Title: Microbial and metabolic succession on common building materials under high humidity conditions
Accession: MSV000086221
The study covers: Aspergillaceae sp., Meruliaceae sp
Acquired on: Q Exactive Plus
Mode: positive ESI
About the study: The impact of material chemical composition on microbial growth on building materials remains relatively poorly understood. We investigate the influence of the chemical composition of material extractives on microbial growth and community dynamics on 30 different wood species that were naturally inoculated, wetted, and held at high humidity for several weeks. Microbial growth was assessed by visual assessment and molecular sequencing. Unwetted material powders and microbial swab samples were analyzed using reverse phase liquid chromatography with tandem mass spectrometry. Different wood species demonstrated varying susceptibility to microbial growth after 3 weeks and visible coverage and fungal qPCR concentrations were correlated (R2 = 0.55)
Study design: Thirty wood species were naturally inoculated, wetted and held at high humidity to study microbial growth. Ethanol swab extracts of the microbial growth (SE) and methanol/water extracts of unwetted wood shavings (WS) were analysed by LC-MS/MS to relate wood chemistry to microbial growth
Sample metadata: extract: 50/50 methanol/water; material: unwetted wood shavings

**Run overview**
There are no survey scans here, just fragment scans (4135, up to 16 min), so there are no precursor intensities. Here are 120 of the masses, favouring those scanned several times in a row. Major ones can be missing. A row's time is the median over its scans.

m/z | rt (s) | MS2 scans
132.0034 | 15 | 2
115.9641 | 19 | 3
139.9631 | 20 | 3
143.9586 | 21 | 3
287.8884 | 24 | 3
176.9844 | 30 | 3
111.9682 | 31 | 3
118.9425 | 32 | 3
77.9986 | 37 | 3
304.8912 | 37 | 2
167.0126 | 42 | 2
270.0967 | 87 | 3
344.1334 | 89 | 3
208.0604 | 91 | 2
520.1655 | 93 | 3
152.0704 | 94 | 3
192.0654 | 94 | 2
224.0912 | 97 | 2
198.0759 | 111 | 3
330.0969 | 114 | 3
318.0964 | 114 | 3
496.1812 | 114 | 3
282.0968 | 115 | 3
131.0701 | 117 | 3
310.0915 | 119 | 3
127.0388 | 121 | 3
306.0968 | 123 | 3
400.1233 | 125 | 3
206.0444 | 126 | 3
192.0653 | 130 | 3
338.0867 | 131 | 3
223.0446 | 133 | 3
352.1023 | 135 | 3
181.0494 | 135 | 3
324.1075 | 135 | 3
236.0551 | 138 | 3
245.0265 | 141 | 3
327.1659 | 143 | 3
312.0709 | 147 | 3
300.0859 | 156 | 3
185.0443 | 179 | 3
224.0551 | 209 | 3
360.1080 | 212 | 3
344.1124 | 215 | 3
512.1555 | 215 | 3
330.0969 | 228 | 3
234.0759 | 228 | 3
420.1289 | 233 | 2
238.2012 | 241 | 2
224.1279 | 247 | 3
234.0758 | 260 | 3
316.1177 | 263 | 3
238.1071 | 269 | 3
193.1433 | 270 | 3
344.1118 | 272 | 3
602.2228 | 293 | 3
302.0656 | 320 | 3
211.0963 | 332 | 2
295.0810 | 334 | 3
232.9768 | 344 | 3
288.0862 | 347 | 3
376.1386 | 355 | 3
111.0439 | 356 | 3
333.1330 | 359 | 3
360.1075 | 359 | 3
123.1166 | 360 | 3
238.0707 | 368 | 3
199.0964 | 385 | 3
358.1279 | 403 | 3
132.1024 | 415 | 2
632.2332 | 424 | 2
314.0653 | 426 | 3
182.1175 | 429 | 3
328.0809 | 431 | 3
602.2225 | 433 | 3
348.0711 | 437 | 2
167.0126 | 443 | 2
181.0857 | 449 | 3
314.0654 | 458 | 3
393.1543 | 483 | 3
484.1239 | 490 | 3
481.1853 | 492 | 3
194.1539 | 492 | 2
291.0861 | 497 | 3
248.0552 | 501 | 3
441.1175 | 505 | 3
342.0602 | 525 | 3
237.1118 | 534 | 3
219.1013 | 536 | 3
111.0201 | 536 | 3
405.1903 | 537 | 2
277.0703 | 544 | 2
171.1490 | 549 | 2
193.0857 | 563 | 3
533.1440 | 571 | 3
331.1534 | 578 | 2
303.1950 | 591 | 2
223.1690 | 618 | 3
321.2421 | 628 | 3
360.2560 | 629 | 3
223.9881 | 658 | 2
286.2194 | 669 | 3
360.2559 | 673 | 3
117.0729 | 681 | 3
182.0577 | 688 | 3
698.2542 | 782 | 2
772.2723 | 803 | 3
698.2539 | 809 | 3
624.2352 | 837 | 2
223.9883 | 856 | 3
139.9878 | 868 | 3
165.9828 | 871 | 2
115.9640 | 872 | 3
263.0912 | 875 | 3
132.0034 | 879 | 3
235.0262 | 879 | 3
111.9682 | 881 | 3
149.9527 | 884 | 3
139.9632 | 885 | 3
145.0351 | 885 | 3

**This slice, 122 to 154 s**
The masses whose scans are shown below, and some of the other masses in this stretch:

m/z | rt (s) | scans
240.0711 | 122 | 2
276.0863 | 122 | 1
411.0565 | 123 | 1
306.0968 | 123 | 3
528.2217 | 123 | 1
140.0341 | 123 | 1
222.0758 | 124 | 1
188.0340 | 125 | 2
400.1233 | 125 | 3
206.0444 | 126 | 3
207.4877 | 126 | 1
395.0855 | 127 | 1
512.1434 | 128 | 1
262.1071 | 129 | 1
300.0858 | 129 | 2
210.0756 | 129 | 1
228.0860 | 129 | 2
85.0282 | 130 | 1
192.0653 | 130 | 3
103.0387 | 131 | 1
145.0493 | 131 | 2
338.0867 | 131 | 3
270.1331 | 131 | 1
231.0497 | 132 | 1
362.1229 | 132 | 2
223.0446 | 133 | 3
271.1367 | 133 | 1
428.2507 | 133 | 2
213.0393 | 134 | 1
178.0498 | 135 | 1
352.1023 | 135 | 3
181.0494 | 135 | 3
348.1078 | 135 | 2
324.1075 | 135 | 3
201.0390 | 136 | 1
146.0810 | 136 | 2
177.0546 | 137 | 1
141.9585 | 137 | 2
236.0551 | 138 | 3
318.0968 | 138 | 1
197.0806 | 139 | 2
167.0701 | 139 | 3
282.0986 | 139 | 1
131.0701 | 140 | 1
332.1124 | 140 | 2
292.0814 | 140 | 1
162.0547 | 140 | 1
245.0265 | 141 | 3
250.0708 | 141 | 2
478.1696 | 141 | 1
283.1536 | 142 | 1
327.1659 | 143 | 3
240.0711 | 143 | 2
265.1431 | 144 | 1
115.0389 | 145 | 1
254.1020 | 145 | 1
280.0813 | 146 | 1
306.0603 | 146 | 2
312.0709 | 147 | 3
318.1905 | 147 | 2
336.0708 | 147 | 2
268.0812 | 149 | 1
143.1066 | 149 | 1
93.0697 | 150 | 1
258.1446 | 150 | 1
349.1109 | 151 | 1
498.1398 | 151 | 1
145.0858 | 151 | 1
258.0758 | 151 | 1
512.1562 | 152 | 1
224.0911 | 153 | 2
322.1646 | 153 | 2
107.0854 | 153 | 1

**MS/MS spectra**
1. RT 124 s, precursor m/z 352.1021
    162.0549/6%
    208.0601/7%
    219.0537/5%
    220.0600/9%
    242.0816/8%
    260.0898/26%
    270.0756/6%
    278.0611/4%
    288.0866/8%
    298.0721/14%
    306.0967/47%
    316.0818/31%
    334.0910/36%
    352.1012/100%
C16H18NO8+; most likely C16H17NO8 as [M+H]+. No structure assigned. (p = 0.75).
Fragment ions: 162.0549 C9H8NO2+ (loss of C7H10O6); 208.0601 C10H10NO4+ (loss of C6H8O4); 220.0600 C11H10NO4+ (loss of C5H8O4); 242.0816 C14H12NO3+ (loss of C2H6O5); 270.0756 C15H12NO4+; 288.0866 C15H14NO5+ (loss of CH2O2 + H2O); 298.0721 C16H12NO5+ (loss of 3 H2O); 306.0967 C15H16NO6+ (loss of CH2O2); 316.0818 C16H14NO6+ (loss of 2 H2O); 334.0910 C16H16NO7+ (loss of H2O); 352.1012 C16H18NO8+ (precursor)

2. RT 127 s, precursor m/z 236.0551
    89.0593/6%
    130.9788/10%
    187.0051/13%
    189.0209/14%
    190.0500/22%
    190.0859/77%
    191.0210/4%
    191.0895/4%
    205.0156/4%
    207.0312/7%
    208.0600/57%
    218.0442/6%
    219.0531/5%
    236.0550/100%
C11H10NO5+; most likely C11H9NO5 as [M+H]+. No structure assigned.

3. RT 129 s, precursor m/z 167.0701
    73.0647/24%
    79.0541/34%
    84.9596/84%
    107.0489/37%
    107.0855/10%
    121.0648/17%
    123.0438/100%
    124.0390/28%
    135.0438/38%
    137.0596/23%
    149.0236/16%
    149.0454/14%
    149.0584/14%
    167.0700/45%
Ion formula C9H11O3+; adduct and structure open. May be an in-source fragment. (p = 1.00).
Fragment ions: 79.0541 C6H7+ (loss of C3H4O3); 107.0489 C7H7O+ (loss of C2H4O2); 121.0648 C8H9O+ (loss of CH2O2); 123.0438 C7H7O2+ (loss of C2H4O); 135.0438 C8H7O2+ (loss of CH4O); 137.0596 C8H9O2+ (loss of CH2O); 167.0700 C9H11O3+ (precursor)

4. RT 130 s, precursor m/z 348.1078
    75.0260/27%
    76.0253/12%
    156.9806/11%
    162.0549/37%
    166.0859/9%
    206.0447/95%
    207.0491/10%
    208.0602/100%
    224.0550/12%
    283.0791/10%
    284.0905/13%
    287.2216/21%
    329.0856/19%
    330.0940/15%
C17H18NO7+; most likely C17H17NO7 as [M+H]+. No structure assigned. (p = 0.85).
Fragment ions: 162.0549 C9H8NO2+ (loss of C8H10O5); 166.0859 C9H12NO2+ (loss of C8H6O5); 206.0447 C10H8NO4+ (loss of C7H10O3); 208.0602 C10H10NO4+ (loss of C7H8O3); 224.0550 C10H10NO5+ (loss of C7H8O2); 284.0905 C16H14NO4+ (loss of CH2O2 + H2O)

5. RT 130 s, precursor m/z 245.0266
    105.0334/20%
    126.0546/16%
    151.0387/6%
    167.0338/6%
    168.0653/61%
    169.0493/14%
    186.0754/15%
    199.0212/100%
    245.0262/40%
C7H10NaO8+; most likely C7H10O8 as [M+Na]+. No structure assigned. (p = 0.88).
Candidates for C7H10O8 [M+Na]+, with the chance of each: O=COC1OC(OC=O)C(O)C(O)C1O (in silico), p=0.09; O=COC(=O)C1OC(O)C(O)C(O)C1O, p=0.04; 6-formyloxy-3,4,5-trihydroxyoxane-2-carboxylic acid, O=COC1OC(C(=O)O)C(O)C(O)C1O (in silico), p=0.04; not listed, p=0.83
Fragment ions: 199.0212 C6H8NaO6+ (loss of CH2O2); 245.0262 C7H10NaO8+ (precursor)

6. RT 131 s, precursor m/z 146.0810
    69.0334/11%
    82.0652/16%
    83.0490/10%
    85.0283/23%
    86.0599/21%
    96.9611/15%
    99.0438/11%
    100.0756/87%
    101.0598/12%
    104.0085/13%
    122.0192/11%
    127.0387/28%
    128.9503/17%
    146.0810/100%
C6H12NO3+; most likely C6H11NO3 as [M+H]+. No structure assigned. (p = 0.90). Likely class: Carboxylic acids and derivatives.
Candidates for C6H11NO3 [M+H]+, with the chance of each: CN1CC(O)CC1C(=O)O, p=0.06; O=C(O)C1CCC(O)CN1, p=0.06; not listed, p=0.88
Fragment ions: 69.0334 C4H5O+ (loss of C2H7NO2); 82.0652 C5H8N+ (loss of CH2O2 + H2O); 83.0490 C5H7O+ (loss of CH5NO2); 85.0283 C4H5O2+ (loss of C2H7NO); 86.0599 C4H8NO+ (loss of C2H4O2); 99.0438 C5H7O2+ (loss of CH5NO); 100.0756 C5H10NO+ (loss of CH2O2); 101.0598 C5H9O2+ (loss of CH3NO); 146.0810 C6H12NO3+ (precursor)

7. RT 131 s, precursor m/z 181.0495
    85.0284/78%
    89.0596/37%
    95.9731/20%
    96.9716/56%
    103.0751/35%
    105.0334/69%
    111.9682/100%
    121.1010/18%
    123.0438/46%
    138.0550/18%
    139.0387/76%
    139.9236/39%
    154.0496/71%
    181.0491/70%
C9H9O4+; most likely C9H8O4 as [M+H]+. No structure assigned.

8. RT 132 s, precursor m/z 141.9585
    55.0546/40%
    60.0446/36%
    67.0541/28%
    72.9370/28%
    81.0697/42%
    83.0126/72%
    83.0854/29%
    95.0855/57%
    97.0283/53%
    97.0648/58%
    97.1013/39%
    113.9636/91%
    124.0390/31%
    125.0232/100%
Reads as iron adduct ion (FeC3H4NO2+). (p = 0.97)

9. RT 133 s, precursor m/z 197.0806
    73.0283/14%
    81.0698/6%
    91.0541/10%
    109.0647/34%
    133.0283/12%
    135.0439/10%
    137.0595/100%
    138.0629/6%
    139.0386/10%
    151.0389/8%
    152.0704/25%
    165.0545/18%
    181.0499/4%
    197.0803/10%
Ion formula C10H13O4+; adduct and structure open. (p = 1.00).
Fragment ions: 73.0283 C3H5O2+ (loss of C7H8O2); 81.0698 C6H9+ (loss of C4H4O4); 91.0541 C7H7+ (loss of C3H6O4); 109.0647 C7H9O+ (loss of C3H4O3); 133.0283 C8H5O2+; 135.0439 C8H7O2+ (loss of C2H6O2); 137.0595 C8H9O2+ (loss of C2H4O2); 139.0386 C7H7O3+ (loss of C3H6O); 151.0389 C8H7O3+ (loss of C2H6O); 165.0545 C9H9O3+ (loss of CH4O); 181.0499 C9H9O4+ (loss of CH4); 197.0803 C10H13O4+ (precursor)

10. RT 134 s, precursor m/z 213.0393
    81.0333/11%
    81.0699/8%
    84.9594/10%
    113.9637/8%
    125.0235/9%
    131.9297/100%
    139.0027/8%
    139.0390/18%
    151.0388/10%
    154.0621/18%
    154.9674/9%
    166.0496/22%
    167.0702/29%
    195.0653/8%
Ion formula C9H9O6+; adduct and structure open. This scan alone may not settle the call. Much of the strong signal is not assigned to this ion.

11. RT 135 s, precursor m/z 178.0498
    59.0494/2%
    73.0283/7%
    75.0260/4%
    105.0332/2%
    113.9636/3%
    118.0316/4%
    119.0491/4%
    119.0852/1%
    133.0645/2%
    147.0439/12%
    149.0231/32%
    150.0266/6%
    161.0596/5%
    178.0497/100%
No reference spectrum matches. Tentative formulas, best first: C9H8NO3+, score 0.67. Assuming C9H8NO3+: fragment formulas: 149.0231 C8H5O3+, 119.0491 C8H7O+, 105.0332 C7H5O+, 73.0283 C3H5O2+.

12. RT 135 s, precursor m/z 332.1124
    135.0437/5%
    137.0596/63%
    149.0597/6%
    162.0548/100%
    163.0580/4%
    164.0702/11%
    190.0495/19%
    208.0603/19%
C17H18NO6+; most likely C17H17NO6 as [M+H]+. No structure assigned. (p = 0.99).
Fragment ions: 135.0437 C8H7O2+ (loss of C9H11NO4); 137.0596 C8H9O2+ (loss of C9H9NO4); 149.0597 C9H9O2+ (loss of C8H9NO4); 162.0548 C9H8NO2+ (loss of C8H10O4); 164.0702 C9H10NO2+ (loss of C8H8O4); 190.0495 C10H8NO3+ (loss of C7H10O3); 208.0603 C10H10NO4+ (loss of C7H8O2)

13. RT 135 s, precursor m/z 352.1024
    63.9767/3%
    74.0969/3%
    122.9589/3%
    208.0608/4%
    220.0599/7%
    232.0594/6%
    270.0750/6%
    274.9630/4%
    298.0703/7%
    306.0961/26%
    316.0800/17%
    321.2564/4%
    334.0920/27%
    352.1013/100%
C16H18NO8+; most likely C16H17NO8 as [M+H]+. No structure assigned. (p = 0.71).
Fragment ions: 74.0969 C4H12N+; 208.0608 C10H10NO4+ (loss of C6H8O4); 220.0599 C11H10NO4+ (loss of C5H8O4); 232.0594 C12H10NO4+ (loss of C4H8O4); 270.0750 C15H12NO4+; 298.0703 C16H12NO5+ (loss of 3 H2O); 306.0961 C15H16NO6+ (loss of CH2O2); 316.0800 C16H14NO6+ (loss of 2 H2O); 334.0920 C16H16NO7+ (loss of H2O); 352.1013 C16H18NO8+ (precursor)

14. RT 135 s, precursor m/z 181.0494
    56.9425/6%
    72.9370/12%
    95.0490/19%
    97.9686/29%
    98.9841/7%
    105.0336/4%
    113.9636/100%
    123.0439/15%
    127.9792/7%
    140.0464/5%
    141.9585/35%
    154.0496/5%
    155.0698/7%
Ion formula C9H9O4+; adduct and structure open. This scan alone may not settle the call. Much of the strong signal is not assigned to this ion.

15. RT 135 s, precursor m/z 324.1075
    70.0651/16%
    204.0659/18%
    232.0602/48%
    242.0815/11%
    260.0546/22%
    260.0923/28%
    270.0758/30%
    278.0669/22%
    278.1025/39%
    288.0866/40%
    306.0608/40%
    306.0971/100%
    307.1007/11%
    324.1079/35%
C15H18NO7+; most likely C15H17NO7 as [M+H]+. No structure assigned. (p = 0.95).
Fragment ions: 70.0651 C4H8N+; 204.0659 C11H10NO3+ (loss of C4H8O4); 232.0602 C12H10NO4+ (loss of C3H8O3); 242.0815 C14H12NO3+; 260.0546 C13H10NO5+; 260.0923 C14H14NO4+ (loss of CH2O2 + H2O); 270.0758 C15H12NO4+ (loss of 3 H2O); 278.0669 C13H12NO6+ (loss of C2H6O); 278.1025 C14H16NO5+ (loss of CH2O2); 288.0866 C15H14NO5+ (loss of 2 H2O); 306.0971 C15H16NO6+ (loss of H2O); 324.1079 C15H18NO7+ (precursor)

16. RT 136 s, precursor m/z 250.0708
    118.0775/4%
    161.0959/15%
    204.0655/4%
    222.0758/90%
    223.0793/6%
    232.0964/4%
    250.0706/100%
C12H12NO5+; most likely C12H11NO5 as [M+H]+. No structure assigned. (p = 0.84).
Fragment ions: 204.0655 C11H10NO3+ (loss of CH2O2); 222.0758 C11H12NO4+ (loss of CO); 250.0706 C12H12NO5+ (precursor)

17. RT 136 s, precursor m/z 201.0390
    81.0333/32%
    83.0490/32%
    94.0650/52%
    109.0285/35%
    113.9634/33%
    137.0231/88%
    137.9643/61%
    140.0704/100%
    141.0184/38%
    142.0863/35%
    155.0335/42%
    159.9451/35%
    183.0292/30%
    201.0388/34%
C8H9O6+; most likely C8H8O6 as [M+H]+. No structure assigned.

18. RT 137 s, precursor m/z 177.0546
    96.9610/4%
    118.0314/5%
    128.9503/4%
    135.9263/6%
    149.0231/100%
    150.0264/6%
Likely Monoethyl phthalate, CCOC(=O)c1ccccc1C(=O)O or a close isomer (C10H10O4, [M+H-H2O]+). (p = 0.80).
Candidates for C10H10O4 [M+H-H2O]+, with the chance of each: Monoethyl phthalate, CCOC(=O)c1ccccc1C(=O)O, p=0.37; not listed, p=0.63
Fragment ions: 149.0231 C8H5O3+ (loss of C2H4)

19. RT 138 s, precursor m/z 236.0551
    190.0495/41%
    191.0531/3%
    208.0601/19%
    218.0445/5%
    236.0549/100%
C11H10NO5+; most likely C11H9NO5 as [M+H]+. No structure assigned. (p = 0.97).
Fragment ions: 190.0495 C10H8NO3+ (loss of CH2O2); 208.0601 C10H10NO4+ (loss of CO); 218.0445 C11H8NO4+ (loss of H2O); 236.0549 C11H10NO5+ (precursor)

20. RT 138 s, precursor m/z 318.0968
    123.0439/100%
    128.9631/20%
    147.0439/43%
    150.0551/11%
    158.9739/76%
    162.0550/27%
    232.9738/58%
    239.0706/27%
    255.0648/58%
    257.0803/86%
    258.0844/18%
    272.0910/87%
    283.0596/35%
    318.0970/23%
C16H16NO6+; most likely C16H15NO6 as [M+H]+. No structure assigned. (p = 0.94).
Candidates for C16H15NO6 [M+H]+, with the chance of each: O=C(O)C1Cc2cc(O)c(O)cc2C(c2ccc(O)c(O)c2)N1, p=0.26; not listed, p=0.74
Fragment ions: 123.0439 C7H7O2+ (loss of C9H9NO4); 147.0439 C9H7O2+ (loss of C7H9NO4); 150.0551 C8H8NO2+ (loss of C8H8O4); 162.0550 C9H8NO2+ (loss of C7H8O4); 239.0706 C15H11O3+ (loss of CH5NO3); 255.0648 C15H11O4+ (loss of CH5NO2); 257.0803 C15H13O4+ (loss of CH3NO2); 272.0910 C15H14NO4+ (loss of CH2O2); 283.0596 C16H11O5+ (loss of H2O + NH3); 318.0970 C16H16NO6+ (precursor)

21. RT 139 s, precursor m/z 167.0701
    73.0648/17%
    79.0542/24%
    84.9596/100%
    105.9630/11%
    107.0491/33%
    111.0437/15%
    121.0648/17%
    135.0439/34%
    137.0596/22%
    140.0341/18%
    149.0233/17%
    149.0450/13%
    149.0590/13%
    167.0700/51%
C9H11O3+; most likely C9H10O3 as [M+H]+. No structure assigned.

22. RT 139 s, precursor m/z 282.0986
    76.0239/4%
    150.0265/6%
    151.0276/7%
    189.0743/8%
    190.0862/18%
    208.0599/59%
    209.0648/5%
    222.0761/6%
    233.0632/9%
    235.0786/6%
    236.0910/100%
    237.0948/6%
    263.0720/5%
C13H16NO6+; most likely C13H15NO6 as [M+H]+. No structure assigned. (p = 0.96).
Fragment ions: 190.0862 C11H12NO2+ (loss of C2H4O4); 208.0599 C10H10NO4+ (loss of C3H6O2); 222.0761 C11H12NO4+ (loss of C2H4O2); 236.0910 C12H14NO4+ (loss of CH2O2)

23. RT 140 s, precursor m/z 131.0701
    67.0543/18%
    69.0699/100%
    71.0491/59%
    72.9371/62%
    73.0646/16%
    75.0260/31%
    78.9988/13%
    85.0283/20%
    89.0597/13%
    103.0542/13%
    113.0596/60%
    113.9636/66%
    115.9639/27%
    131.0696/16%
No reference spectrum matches. Formula: undetermined. Precursor loses H2O to 113.0596, C2H6O to 85.0283, C2H4O2 to 71.0491, CH2O2 + H2O to 67.0543. By mass alone: 113.0596 C6H9O2+, 89.0597 C4H9O2+, 85.0283 C4H5O2+, 73.0646 C4H9O+, 71.0491 C4H7O+, 69.0699 C5H9+, 67.0543 C5H7+.

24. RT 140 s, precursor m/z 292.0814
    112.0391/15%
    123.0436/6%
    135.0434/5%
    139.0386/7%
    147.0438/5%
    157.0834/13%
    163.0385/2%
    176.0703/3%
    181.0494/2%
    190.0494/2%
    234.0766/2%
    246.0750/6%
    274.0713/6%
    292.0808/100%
C14H14NO6+; most likely C14H13NO6 as [M+H]+. No structure assigned. (p = 0.75).
Fragment ions: 112.0391 C5H6NO2+ (loss of C9H8O4); 123.0436 C7H7O2+ (loss of C7H7NO4); 135.0434 C8H7O2+ (loss of C6H7NO4); 139.0386 C7H7O3+ (loss of C7H7NO3); 147.0438 C9H7O2+ (loss of C5H7NO4); 163.0385 C9H7O3+ (loss of C5H7NO3); 176.0703 C10H10NO2+ (loss of C4H4O4); 181.0494 C9H9O4+ (loss of C5H5NO2); 190.0494 C10H8NO3+ (loss of C4H6O3); 234.0766 C12H12NO4+ (loss of C2H2O2); 246.0750 C13H12NO4+ (loss of CH2O2); 274.0713 C14H12NO5+ (loss of H2O); 292.0808 C14H14NO6+ (precursor)

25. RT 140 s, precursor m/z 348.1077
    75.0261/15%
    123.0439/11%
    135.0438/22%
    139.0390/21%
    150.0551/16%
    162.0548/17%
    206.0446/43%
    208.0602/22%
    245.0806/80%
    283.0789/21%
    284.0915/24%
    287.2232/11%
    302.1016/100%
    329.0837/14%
C17H18NO7+; most likely C17H17NO7 as [M+H]+. No structure assigned. (p = 0.98). Likely class: Carboxylic acids and derivatives.
Fragment ions: 123.0439 C7H7O2+; 135.0438 C8H7O2+; 139.0390 C7H7O3+; 150.0551 C8H8NO2+ (loss of C9H10O5); 162.0548 C9H8NO2+ (loss of C8H10O5); 206.0446 C10H8NO4+ (loss of C7H10O3); 208.0602 C10H10NO4+ (loss of C7H8O3); 245.0806 C14H13O4+ (loss of C3H5NO3); 284.0915 C16H14NO4+ (loss of CH2O2 + H2O); 302.1016 C16H16NO5+ (loss of CH2O2)

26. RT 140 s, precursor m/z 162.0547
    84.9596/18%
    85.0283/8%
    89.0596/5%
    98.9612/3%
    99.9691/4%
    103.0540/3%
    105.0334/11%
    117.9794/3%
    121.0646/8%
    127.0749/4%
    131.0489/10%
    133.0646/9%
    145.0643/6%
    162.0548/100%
Ion formula probably C9H8NO2+. The call may need more than this one scan.

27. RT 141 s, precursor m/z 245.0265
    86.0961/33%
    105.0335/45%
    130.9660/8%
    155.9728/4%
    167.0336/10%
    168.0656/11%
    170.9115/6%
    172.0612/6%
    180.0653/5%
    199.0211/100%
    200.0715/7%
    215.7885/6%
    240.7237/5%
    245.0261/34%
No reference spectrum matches. Formula: undetermined. Precursor loses CH2O2 to 199.0211.

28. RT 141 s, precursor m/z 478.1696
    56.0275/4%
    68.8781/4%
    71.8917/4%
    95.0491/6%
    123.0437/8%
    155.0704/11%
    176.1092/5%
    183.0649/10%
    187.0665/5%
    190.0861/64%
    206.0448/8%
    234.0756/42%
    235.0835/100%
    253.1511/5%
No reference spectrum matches. Tentative formulas, best first: C23H28NO10+, score 0.78. Assuming C23H28NO10+: peaks explained: 234.0756 C12H12NO4+, 206.0448 C10H8NO4+, 190.0861 C11H12NO2+, 183.0649 C9H11O4+, 155.0704 C8H11O3+, 123.0437 C7H7O2+, 95.0491 C6H7O+.

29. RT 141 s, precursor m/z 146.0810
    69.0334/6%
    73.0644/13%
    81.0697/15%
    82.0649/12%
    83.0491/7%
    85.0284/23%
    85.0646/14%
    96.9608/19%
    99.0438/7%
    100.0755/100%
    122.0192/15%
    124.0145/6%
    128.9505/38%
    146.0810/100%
C6H12NO3+; most likely C6H11NO3 as [M+H]+. No structure assigned. (p = 0.91). Likely class: Carboxylic acids and derivatives.
Fragment ions: 69.0334 C4H5O+ (loss of C2H7NO2); 73.0644 C4H9O+ (loss of C2H3NO2); 82.0649 C5H8N+ (loss of CH2O2 + H2O); 83.0491 C5H7O+ (loss of CH5NO2); 85.0284 C4H5O2+ (loss of C2H7NO); 85.0646 C5H9O+ (loss of CH3NO2); 99.0438 C5H7O2+ (loss of CH5NO); 100.0755 C5H10NO+ (loss of CH2O2); 146.0810 C6H12NO3+ (precursor)

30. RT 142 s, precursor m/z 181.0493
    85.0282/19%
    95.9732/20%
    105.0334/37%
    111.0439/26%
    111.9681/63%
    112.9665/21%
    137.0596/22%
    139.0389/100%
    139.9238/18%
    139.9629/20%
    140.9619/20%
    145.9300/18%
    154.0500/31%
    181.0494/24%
C9H9O4+; most likely C9H8O4 as [M+H]+. No structure assigned.

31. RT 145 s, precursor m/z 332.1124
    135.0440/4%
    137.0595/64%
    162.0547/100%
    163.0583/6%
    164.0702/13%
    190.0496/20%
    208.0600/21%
C17H18NO6+; most likely C17H17NO6 as [M+H]+. No structure assigned. (p = 0.99).
Fragment ions: 135.0440 C8H7O2+ (loss of C9H11NO4); 137.0595 C8H9O2+ (loss of C9H9NO4); 162.0547 C9H8NO2+ (loss of C8H10O4); 164.0702 C9H10NO2+ (loss of C8H8O4); 190.0496 C10H8NO3+ (loss of C7H10O3); 208.0600 C10H10NO4+ (loss of C7H8O2)

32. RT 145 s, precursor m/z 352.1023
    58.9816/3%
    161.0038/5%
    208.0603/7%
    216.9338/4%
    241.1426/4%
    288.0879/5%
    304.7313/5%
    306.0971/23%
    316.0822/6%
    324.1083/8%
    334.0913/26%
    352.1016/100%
Ion formula probably C16H18NO8+. (p = 0.87).
Fragment ions: 208.0603 C10H10NO4+ (loss of C6H8O4); 306.0971 C15H16NO6+ (loss of CH2O2); 316.0822 C16H14NO6+ (loss of 2 H2O); 324.1083 C15H18NO7+ (loss of CO); 334.0913 C16H16NO7+ (loss of H2O); 352.1016 C16H18NO8+ (precursor)

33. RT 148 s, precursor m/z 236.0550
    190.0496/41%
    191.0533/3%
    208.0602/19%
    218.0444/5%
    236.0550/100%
C11H10NO5+; most likely C11H9NO5 as [M+H]+. No structure assigned. (p = 0.98).
Fragment ions: 190.0496 C10H8NO3+ (loss of CH2O2); 208.0602 C10H10NO4+ (loss of CO); 218.0444 C11H8NO4+ (loss of H2O); 236.0550 C11H10NO5+ (precursor)

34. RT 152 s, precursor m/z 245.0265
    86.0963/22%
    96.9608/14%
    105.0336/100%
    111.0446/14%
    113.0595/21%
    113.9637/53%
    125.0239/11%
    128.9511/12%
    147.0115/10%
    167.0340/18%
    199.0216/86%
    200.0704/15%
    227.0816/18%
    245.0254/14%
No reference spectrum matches. Formula: undetermined. Precursor loses CH2O2 to 199.0216.

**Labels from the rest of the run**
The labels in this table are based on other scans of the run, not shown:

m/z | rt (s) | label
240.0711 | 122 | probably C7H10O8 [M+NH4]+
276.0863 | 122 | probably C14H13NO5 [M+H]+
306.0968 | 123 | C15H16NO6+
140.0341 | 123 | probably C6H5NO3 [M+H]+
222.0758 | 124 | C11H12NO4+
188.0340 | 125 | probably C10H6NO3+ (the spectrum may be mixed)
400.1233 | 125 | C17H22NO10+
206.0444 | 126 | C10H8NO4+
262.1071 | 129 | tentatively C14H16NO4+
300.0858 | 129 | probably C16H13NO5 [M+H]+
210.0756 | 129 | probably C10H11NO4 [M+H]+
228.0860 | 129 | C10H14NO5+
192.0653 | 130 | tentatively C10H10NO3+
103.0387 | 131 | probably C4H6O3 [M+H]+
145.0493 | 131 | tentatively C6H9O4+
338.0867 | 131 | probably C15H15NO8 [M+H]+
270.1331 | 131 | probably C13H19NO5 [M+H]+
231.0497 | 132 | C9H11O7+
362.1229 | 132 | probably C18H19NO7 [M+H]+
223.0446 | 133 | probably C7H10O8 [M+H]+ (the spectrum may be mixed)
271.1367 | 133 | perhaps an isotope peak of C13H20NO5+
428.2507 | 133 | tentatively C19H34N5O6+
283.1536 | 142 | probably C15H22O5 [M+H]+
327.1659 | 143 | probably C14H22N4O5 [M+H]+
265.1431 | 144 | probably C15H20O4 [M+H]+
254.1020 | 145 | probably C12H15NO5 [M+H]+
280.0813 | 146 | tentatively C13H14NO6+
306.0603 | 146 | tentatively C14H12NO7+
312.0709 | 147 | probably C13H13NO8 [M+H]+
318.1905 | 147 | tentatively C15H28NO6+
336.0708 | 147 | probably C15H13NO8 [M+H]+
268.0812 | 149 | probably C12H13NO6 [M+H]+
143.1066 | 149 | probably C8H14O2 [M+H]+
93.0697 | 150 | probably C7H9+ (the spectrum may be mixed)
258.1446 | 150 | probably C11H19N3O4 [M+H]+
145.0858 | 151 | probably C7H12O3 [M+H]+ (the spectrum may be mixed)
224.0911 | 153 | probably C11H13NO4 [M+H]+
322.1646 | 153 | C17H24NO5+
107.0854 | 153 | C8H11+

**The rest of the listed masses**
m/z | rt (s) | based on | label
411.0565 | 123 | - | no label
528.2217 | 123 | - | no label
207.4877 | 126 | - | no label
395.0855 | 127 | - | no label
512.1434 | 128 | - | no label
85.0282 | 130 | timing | probably [M+H-H2O]+ of the molecule that gives 103.0387 (C4H6O3)
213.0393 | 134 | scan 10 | probably C9H9O6+ (the spectrum may be mixed)
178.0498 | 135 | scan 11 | no label
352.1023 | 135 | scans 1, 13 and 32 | probably C16H17NO8 [M+H]+
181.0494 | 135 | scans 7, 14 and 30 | probably C9H8O4 [M+H]+
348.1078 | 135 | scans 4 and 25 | probably C17H17NO7 [M+H]+
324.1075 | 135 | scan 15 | probably C15H17NO7 [M+H]+
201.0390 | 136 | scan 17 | probably C8H8O6 [M+H]+
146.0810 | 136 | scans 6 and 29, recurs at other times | probably C6H11NO3 [M+H]+ (perhaps background, or a peak's tail)
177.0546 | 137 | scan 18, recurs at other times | likely Monoethyl phthalate or an isomer, C10H10O4 [M+H-H2O]+, usually a lab contaminant (perhaps background, or a peak's tail)
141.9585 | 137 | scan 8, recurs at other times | probably an iron adduct ion (perhaps background, or a peak's tail)
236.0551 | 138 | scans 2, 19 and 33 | probably C11H9NO5 [M+H]+
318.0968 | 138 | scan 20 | probably C16H15NO6 [M+H]+
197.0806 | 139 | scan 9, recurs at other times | C10H13O4+ (perhaps background, or a peak's tail)
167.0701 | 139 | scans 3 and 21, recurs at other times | probably C9H10O3 [M+H]+ (perhaps background, or a peak's tail)
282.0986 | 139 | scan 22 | probably C13H15NO6 [M+H]+
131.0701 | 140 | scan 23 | no label
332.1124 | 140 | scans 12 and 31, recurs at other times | probably C17H17NO6 [M+H]+ (perhaps background, or a peak's tail)
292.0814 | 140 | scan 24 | probably C14H13NO6 [M+H]+
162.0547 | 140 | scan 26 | tentatively C9H8NO2+
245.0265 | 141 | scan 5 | probably C7H10O8 [M+Na]+
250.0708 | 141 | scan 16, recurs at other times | probably C12H11NO5 [M+H]+ (perhaps background, or a peak's tail)
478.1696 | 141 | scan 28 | no label
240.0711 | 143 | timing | probably [M+NH4]+ of the molecule that gives 245.0265 (C7H10O8)
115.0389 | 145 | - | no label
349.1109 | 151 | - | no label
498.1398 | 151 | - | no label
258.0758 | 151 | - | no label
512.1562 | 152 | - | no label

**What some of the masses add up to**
- At 131 s, 2 masses probably come from one molecule, C4H6O3: 103.0387 [M+H]+ and 85.0282 [M+H-H2O]+.
- At 141 s, 2 masses probably come from one molecule, C7H10O8: 245.0265 [M+Na]+ and 240.0711 [M+NH4]+.